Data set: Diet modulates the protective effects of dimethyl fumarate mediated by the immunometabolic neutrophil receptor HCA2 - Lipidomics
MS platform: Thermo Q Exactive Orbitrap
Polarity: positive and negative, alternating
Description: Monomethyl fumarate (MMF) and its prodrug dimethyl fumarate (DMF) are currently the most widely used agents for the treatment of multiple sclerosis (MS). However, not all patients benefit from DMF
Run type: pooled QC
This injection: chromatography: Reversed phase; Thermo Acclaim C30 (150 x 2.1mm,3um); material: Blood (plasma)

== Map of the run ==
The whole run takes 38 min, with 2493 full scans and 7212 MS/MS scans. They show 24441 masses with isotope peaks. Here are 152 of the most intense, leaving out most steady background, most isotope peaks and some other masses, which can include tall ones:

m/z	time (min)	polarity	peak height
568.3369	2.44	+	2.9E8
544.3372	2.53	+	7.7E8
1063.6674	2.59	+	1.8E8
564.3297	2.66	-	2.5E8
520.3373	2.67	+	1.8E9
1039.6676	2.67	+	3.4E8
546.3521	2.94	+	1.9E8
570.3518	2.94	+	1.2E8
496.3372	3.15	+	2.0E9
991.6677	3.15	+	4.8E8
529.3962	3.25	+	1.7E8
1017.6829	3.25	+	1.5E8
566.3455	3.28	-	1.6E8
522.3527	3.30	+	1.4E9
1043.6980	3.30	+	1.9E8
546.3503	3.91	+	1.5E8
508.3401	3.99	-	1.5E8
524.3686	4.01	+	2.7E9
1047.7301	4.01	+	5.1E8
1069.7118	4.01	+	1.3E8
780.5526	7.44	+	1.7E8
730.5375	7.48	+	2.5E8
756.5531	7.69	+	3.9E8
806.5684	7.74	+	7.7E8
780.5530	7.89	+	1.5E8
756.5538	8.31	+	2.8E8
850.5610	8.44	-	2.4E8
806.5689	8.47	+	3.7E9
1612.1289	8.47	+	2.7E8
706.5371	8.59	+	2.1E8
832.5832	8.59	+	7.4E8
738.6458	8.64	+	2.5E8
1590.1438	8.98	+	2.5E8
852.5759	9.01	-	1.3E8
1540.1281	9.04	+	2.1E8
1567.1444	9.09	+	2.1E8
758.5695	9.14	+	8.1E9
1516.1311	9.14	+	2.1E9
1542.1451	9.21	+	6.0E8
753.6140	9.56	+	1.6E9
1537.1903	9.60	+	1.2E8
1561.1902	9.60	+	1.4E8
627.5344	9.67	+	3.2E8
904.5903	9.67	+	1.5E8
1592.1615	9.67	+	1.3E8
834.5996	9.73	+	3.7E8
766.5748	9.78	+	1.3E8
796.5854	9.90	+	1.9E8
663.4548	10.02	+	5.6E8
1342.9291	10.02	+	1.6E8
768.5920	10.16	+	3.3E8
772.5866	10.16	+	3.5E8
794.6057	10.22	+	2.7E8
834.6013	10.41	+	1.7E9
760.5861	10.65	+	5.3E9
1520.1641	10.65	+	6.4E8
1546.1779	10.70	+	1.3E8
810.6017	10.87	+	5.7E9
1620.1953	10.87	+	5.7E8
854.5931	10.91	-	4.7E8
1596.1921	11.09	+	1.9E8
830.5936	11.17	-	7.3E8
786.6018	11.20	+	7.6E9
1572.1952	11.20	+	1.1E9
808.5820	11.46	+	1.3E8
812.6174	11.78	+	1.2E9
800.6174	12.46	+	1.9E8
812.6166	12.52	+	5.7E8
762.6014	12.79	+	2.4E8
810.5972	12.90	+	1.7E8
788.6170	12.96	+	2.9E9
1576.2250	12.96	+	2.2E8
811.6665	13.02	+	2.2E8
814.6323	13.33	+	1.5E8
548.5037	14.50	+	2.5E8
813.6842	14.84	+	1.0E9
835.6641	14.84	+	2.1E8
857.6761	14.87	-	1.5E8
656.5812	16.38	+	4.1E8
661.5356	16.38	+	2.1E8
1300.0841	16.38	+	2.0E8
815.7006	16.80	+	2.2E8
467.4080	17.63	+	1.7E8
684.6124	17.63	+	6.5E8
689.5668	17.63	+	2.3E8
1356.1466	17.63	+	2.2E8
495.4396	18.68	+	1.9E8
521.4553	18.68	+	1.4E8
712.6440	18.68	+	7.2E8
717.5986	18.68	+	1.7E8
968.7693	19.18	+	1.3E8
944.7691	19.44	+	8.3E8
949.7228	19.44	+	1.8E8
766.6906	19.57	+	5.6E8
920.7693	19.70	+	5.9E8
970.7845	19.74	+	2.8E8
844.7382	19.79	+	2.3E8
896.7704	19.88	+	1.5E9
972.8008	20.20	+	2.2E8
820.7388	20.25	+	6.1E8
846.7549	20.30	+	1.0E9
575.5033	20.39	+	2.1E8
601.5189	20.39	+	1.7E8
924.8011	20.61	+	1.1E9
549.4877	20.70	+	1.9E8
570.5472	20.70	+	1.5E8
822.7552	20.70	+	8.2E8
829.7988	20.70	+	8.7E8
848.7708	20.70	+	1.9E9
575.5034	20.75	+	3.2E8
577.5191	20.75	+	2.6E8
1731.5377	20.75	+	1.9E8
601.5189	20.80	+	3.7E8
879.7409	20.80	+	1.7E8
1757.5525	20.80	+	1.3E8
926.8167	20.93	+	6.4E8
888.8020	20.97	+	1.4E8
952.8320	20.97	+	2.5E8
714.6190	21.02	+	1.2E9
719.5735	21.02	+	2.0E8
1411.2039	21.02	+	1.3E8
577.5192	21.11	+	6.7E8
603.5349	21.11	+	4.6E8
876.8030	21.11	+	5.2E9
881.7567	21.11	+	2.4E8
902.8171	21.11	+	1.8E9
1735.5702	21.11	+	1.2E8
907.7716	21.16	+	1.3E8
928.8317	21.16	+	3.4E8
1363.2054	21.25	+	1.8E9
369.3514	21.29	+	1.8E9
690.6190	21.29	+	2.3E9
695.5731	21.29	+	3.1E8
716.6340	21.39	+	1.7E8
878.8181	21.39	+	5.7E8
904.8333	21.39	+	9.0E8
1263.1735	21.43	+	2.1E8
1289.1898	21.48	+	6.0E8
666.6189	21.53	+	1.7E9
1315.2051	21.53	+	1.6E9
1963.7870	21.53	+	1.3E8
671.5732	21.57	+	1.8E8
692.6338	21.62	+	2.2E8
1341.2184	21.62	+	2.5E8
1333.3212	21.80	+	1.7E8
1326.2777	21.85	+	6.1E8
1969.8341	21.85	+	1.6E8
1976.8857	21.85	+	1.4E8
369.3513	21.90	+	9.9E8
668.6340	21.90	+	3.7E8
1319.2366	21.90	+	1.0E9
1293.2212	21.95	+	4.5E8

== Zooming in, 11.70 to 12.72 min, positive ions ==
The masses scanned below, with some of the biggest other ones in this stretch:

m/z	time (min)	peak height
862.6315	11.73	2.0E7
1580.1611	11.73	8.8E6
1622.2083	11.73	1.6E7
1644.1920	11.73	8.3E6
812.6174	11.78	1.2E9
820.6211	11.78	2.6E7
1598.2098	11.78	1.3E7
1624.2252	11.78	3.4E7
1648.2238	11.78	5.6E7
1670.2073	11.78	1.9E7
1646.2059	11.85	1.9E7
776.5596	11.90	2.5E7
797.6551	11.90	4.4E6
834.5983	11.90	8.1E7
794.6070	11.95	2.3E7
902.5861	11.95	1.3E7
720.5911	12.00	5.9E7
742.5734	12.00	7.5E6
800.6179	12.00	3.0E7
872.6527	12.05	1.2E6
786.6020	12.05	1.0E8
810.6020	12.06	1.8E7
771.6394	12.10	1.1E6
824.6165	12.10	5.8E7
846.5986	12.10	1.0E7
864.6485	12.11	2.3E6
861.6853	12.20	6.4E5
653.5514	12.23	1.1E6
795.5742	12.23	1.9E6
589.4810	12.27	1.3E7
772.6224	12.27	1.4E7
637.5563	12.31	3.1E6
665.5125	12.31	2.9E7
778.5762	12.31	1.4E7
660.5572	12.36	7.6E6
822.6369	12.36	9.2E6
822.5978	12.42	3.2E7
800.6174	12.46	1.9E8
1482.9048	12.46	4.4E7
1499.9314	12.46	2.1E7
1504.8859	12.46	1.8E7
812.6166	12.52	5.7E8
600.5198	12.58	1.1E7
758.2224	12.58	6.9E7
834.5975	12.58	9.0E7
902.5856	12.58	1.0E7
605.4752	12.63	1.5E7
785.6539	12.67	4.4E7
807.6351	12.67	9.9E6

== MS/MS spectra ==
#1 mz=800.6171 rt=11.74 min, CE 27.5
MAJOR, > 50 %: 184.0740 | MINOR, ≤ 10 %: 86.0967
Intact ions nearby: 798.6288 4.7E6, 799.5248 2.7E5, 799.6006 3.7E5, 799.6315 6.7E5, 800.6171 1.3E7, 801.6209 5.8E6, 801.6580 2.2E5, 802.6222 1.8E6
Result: C45H87NO8P+; most likely C45H86NO8P as [M+H]+. No structure assigned. Likely class: Glycerophospholipids.
Peak formulas, by exact mass: 184.0740 = C5H15NO4P+

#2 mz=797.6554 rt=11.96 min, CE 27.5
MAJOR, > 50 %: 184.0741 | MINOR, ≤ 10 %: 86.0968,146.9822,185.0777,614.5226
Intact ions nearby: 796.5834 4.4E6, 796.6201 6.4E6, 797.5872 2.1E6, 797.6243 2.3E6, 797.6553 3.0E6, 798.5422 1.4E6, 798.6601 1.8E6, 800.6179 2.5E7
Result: Lipid SM 41:3;O2 (C46H89N2O6P, [M+H]+); chains and positions are not fixed.
Peak formulas, by exact mass: 86.0968 = C5H12N+ | 184.0741 = C5H15NO4P+

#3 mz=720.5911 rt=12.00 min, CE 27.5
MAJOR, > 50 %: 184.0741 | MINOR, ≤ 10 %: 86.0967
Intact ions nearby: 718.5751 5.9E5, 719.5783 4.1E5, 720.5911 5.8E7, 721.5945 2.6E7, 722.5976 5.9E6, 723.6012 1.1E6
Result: Ion formula C40H83NO7P+; adduct and structure open. Likely class: Glycerophospholipids.
Peak formulas, by exact mass: 184.0741 = C5H15NO4P+

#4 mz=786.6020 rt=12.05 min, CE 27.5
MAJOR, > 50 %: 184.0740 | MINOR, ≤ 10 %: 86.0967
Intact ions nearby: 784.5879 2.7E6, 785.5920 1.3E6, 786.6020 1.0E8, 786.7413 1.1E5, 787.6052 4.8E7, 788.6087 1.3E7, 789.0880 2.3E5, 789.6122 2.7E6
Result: Level 3: PC 36:2 | C44H84NO8P | [M+H]+. Sum composition; the individual chains are not resolved.
Peak formulas, by exact mass: 184.0740 = C5H15NO4P+

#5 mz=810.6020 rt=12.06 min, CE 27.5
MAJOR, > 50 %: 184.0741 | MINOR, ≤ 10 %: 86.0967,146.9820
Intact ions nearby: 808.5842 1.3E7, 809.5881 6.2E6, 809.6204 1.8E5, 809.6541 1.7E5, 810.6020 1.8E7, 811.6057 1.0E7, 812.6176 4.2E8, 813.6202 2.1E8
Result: C46H85NO8P+; most likely C46H84NO8P as [M+H]+. No structure assigned. Likely class: Glycerophospholipids.
Peak formulas, by exact mass: 86.0967 = C5H12N+ | 184.0741 = C5H15NO4P+

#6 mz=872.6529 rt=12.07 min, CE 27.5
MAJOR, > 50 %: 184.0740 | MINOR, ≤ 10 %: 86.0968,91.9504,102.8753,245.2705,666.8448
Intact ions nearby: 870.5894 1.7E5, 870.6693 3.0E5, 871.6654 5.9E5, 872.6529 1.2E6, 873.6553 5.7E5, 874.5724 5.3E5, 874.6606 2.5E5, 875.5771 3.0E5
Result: [M+H]+ of PC O-44:8, C52H90NO7P (rule-based lipid annotation).
Peak formulas, by exact mass: 86.0968 = C5H12N+ | 184.0740 = C5H15NO4P+

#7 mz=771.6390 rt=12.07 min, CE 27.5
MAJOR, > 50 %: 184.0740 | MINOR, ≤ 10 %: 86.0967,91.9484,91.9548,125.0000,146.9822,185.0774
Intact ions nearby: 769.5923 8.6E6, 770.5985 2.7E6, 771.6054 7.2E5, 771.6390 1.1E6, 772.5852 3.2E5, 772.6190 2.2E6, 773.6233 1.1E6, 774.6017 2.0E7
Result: Lipid SM 39:2;O2 (C44H87N2O6P, [M+H]+); chains and positions are not fixed.
Peak formulas, by exact mass: 86.0967 = C5H12N+ | 184.0740 = C5H15NO4P+

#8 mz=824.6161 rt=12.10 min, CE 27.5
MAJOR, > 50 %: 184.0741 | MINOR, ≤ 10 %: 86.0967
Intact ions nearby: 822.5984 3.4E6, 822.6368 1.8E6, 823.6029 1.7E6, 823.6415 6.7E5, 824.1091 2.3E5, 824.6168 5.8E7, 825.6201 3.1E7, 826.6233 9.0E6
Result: C47H87NO8P+; most likely C47H86NO8P as [M+H]+. No structure assigned. Likely class: Glycerophospholipids.
Peak formulas, by exact mass: 184.0741 = C5H15NO4P+

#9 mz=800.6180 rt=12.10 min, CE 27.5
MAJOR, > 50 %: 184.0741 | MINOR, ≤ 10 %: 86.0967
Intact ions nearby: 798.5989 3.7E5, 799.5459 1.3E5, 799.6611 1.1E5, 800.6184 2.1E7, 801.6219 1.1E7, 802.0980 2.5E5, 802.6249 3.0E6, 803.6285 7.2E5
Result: C45H87NO8P+; most likely C45H86NO8P as [M+H]+. No structure assigned. Likely class: Glycerophospholipids.
Peak formulas, by exact mass: 184.0741 = C5H15NO4P+

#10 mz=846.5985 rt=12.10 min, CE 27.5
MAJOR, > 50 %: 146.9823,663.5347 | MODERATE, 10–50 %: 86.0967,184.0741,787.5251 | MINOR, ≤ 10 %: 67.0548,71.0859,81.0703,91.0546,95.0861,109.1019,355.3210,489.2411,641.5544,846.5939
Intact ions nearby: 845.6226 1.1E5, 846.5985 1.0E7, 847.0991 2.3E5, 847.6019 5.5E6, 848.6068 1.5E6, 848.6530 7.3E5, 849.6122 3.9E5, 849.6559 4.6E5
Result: Appears at about the same time as scan 8, and the two masses fit one molecule, C47H86NO8P, as [M+H]+ there and [M+Na]+ here. The ion is then C47H86NNaO8P+.
Peak formulas, by exact mass: 86.0967 = C5H12N+ | 146.9823 = C2H5NaO4P+ | 355.3210 = C22H43O3+ | 489.2411 = C25H39NaO6P+ | 787.5251 = C44H77NaO8P+ (C3H9N lost) | 846.5939 = precursor

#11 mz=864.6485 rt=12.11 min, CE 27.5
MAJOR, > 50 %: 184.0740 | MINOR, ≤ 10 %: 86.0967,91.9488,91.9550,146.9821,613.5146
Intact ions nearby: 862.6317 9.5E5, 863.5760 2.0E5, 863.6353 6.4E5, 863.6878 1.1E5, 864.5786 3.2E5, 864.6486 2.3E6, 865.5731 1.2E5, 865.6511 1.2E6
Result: C50H91NO8P+; most likely C50H90NO8P as [M+H]+. No structure assigned. Likely class: Glycerophospholipids.
Peak formulas, by exact mass: 86.0967 = C5H12N+ | 184.0740 = C5H15NO4P+

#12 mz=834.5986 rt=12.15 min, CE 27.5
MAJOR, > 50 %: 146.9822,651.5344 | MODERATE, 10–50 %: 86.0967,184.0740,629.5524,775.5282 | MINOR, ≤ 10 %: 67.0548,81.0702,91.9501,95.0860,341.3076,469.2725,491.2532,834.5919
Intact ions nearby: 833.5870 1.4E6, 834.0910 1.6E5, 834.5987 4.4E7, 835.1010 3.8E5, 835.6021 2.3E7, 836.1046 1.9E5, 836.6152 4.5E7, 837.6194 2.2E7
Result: Ion formula C46H86NNaO8P+; adduct and structure open. Likely class: Glycerophospholipids.
Peak formulas, by exact mass: 86.0967 = C5H12N+ | 146.9822 = C2H5NaO4P+ | 341.3076 = C21H41O3+ | 491.2532 = C25H41NaO6P+ | 775.5282 = C43H77NaO8P+ (C3H9N lost) | 834.5919 = precursor

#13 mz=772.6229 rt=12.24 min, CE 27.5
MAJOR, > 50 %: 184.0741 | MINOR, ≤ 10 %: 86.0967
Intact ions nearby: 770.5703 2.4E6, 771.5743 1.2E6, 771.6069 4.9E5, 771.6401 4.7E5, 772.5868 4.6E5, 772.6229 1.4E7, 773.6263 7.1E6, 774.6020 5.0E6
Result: Lipid PC O-36:2 (C44H86NO7P, [M+H]+); chains and positions are not fixed.
Peak formulas, by exact mass: 184.0741 = C5H15NO4P+

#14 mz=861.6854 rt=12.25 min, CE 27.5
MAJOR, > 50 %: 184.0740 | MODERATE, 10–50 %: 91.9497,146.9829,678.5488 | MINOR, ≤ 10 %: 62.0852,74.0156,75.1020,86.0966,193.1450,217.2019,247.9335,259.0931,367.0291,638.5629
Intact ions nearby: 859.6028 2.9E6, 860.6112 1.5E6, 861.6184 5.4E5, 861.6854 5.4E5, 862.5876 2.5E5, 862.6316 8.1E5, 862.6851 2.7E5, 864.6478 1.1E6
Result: Probably SM 46:6;O2, C51H93N2O6P, as [M+H]+.
Peak formulas, by exact mass: 86.0966 = C5H12N+ | 184.0740 = C5H15NO4P+ | 638.5629 = C39H77NO3P+ | 678.5488 = C40H75N2O4P+•

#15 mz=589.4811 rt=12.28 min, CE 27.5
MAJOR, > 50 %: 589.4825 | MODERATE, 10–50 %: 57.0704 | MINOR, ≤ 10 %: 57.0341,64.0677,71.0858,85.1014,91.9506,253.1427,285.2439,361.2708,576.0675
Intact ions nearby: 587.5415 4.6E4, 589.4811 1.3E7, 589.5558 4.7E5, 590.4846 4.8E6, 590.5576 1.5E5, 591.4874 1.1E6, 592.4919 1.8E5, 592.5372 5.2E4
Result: Ranked ion formulas (unconfirmed): C37H65O5+ 0.67; C35H66NaO5+ 0.20. Under C37H65O5+: peaks explained: 285.2439 C17H33O3+, 253.1427 C14H21O4+, 85.1014 C6H13+, 71.0858 C5H11+, 57.0704 C4H9+, 57.0341 C3H5O+. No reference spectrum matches.

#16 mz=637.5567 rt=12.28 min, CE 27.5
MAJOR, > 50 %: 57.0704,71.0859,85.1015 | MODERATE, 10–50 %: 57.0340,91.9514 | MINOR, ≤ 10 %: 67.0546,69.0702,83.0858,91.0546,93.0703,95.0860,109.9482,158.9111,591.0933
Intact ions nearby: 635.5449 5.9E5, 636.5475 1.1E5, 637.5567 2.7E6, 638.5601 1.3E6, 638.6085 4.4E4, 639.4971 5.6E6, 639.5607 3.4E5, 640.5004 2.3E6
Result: Ranked ion formulas (unconfirmed): C43H73O3+ 0.60. If right, neutral C43H72O3, [M+H]+. Under C43H73O3+: fragment formulas: 95.0860 C7H11+, 93.0703 C7H9+, 91.0546 C7H7+, 85.1015 C6H13+, 83.0858 C6H11+, 71.0859 C5H11+, 69.0702 C5H9+, 67.0546 C5H7+, 57.0704 C4H9+, 57.0340 C3H5O+. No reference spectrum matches.

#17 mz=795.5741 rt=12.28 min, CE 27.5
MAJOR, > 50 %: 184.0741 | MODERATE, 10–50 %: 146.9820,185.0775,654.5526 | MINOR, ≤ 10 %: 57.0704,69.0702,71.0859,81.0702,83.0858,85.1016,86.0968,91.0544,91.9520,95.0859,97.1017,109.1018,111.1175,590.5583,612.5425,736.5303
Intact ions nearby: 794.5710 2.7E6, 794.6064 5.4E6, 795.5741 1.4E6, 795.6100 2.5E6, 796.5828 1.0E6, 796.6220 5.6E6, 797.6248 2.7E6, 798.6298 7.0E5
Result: Tentative composition C45H81NO8P+. Likely class: Glycerophospholipids. The selected precursor is its M+1 isotope peak. The spectrum may be mixed.

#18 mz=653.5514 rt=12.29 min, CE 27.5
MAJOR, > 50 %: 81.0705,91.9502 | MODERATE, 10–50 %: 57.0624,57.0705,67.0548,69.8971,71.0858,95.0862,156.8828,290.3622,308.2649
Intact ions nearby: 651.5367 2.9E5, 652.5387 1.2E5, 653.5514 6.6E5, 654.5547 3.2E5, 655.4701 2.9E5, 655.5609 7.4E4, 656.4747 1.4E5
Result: By mass alone: 95.0862 C7H11+, 81.0705 C6H9+, 71.0858 C5H11+, 67.0548 C5H7+, 57.0705 C4H9+. No confident formula. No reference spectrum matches.

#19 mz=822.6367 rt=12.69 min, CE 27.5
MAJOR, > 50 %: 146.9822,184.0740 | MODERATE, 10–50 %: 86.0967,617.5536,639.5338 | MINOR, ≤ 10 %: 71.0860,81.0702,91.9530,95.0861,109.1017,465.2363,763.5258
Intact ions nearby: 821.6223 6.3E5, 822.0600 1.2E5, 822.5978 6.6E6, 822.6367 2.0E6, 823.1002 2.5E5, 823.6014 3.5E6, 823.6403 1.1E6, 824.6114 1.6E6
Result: C48H89NO7P+; most likely C48H88NO7P as [M+H]+. No structure assigned. Likely class: Glycerophospholipids. This scan alone may not settle the call. The spectrum may be mixed.
Peak formulas, by exact mass: 86.0967 = C5H12N+ | 184.0740 = C5H15NO4P+ | 617.5536 = C40H73O4+

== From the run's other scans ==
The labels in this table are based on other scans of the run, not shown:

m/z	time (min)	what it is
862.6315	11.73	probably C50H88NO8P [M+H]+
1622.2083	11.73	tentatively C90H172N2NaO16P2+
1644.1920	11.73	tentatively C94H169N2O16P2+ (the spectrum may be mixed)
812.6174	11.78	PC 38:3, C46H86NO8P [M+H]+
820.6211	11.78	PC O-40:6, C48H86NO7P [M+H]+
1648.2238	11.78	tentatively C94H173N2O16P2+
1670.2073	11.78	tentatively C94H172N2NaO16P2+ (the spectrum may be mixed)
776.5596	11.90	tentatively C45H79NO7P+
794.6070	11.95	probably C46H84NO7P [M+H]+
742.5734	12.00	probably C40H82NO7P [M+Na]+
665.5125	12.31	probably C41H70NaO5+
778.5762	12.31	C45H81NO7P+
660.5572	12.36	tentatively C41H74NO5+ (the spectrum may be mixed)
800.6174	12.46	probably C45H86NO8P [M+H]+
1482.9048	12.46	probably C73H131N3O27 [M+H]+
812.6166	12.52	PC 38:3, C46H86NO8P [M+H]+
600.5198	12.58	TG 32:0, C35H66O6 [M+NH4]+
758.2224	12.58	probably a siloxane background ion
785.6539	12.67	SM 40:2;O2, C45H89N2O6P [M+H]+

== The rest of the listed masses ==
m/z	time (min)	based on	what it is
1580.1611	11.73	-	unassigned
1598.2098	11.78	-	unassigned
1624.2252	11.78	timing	probably [2M+H]+ of the molecule that gives 812.6174 (PC 38:3)
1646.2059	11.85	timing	probably [2M+Na]+ of the molecule that gives 812.6174 (PC 38:3)
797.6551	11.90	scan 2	SM 41:3;O2, C46H89N2O6P [M+H]+
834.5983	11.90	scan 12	C46H86NNaO8P+
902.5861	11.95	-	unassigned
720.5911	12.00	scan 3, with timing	probably [M+H]+ of the molecule that gives 742.5734 (C40H82NO7P)
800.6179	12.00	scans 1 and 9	probably C45H86NO8P [M+H]+
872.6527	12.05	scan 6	PC O-44:8, C52H90NO7P [M+H]+
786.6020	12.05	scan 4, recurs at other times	PC 36:2, C44H84NO8P [M+H]+ (perhaps background, or a peak's tail)
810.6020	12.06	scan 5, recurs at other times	probably C46H84NO8P [M+H]+ (perhaps background, or a peak's tail)
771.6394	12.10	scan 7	SM 39:2;O2, C44H87N2O6P [M+H]+
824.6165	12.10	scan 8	probably C47H86NO8P [M+H]+
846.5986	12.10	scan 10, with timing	probably [M+Na]+ of the molecule that gives 824.6165 (C47H86NO8P)
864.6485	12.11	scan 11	probably C50H90NO8P [M+H]+
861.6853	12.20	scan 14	likely SM 46:6;O2, C51H93N2O6P [M+H]+
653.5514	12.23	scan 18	unassigned
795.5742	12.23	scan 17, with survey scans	probably an isotope peak of 794.5709
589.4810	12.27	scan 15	unassigned
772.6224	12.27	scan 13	PC O-36:2, C44H86NO7P [M+H]+
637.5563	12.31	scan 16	unassigned
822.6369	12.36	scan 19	probably C48H88NO7P [M+H]+ (the spectrum may be mixed)
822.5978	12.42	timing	probably [M+Na]+ of the molecule that gives 800.6174 (C45H86NO8P)
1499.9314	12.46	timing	probably [M+NH4]+ of the molecule that gives 1482.9048 (C73H131N3O27)
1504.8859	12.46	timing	probably [M+Na]+ of the molecule that gives 1482.9048 (C73H131N3O27)
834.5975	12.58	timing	probably [M+Na]+ of the molecule that gives 812.6166 (PC 38:3)
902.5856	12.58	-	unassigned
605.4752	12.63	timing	probably [M+Na]+ of the molecule that gives 600.5198 (TG 32:0)
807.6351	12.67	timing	probably [M+Na]+ of the molecule that gives 785.6539 (SM 40:2;O2)

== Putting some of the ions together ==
- At 11.78 min, 3 masses probably come from one molecule, PC 38:3 (C46H86NO8P): 812.6174 [M+H]+, 1624.2252 [2M+H]+ and 1646.2059 [2M+Na]+.
- At 12.00 min, 2 masses probably come from one molecule, C40H82NO7P: 742.5734 [M+Na]+ and 720.5911 [M+H]+.
- At 12.10 min, 2 masses probably come from one molecule, C47H86NO8P: 824.6165 [M+H]+ and 846.5986 [M+Na]+.
- At 12.46 min, 2 masses probably come from one molecule, C45H86NO8P: 800.6174 [M+H]+ and 822.5978 [M+Na]+.
- At 12.46 min, 3 masses probably come from one molecule, C73H131N3O27: 1482.9048 [M+H]+, 1504.8859 [M+Na]+ and 1499.9314 [M+NH4]+.
- At 12.52 min, 2 masses probably come from one molecule, PC 38:3 (C46H86NO8P): 812.6166 [M+H]+ and 834.5975 [M+Na]+.
- At 12.58 min, 2 masses probably come from one molecule, TG 32:0 (C35H66O6): 600.5198 [M+NH4]+ and 605.4752 [M+Na]+.
- At 12.67 min, 2 masses probably come from one molecule, SM 40:2;O2 (C45H89N2O6P): 785.6539 [M+H]+ and 807.6351 [M+Na]+.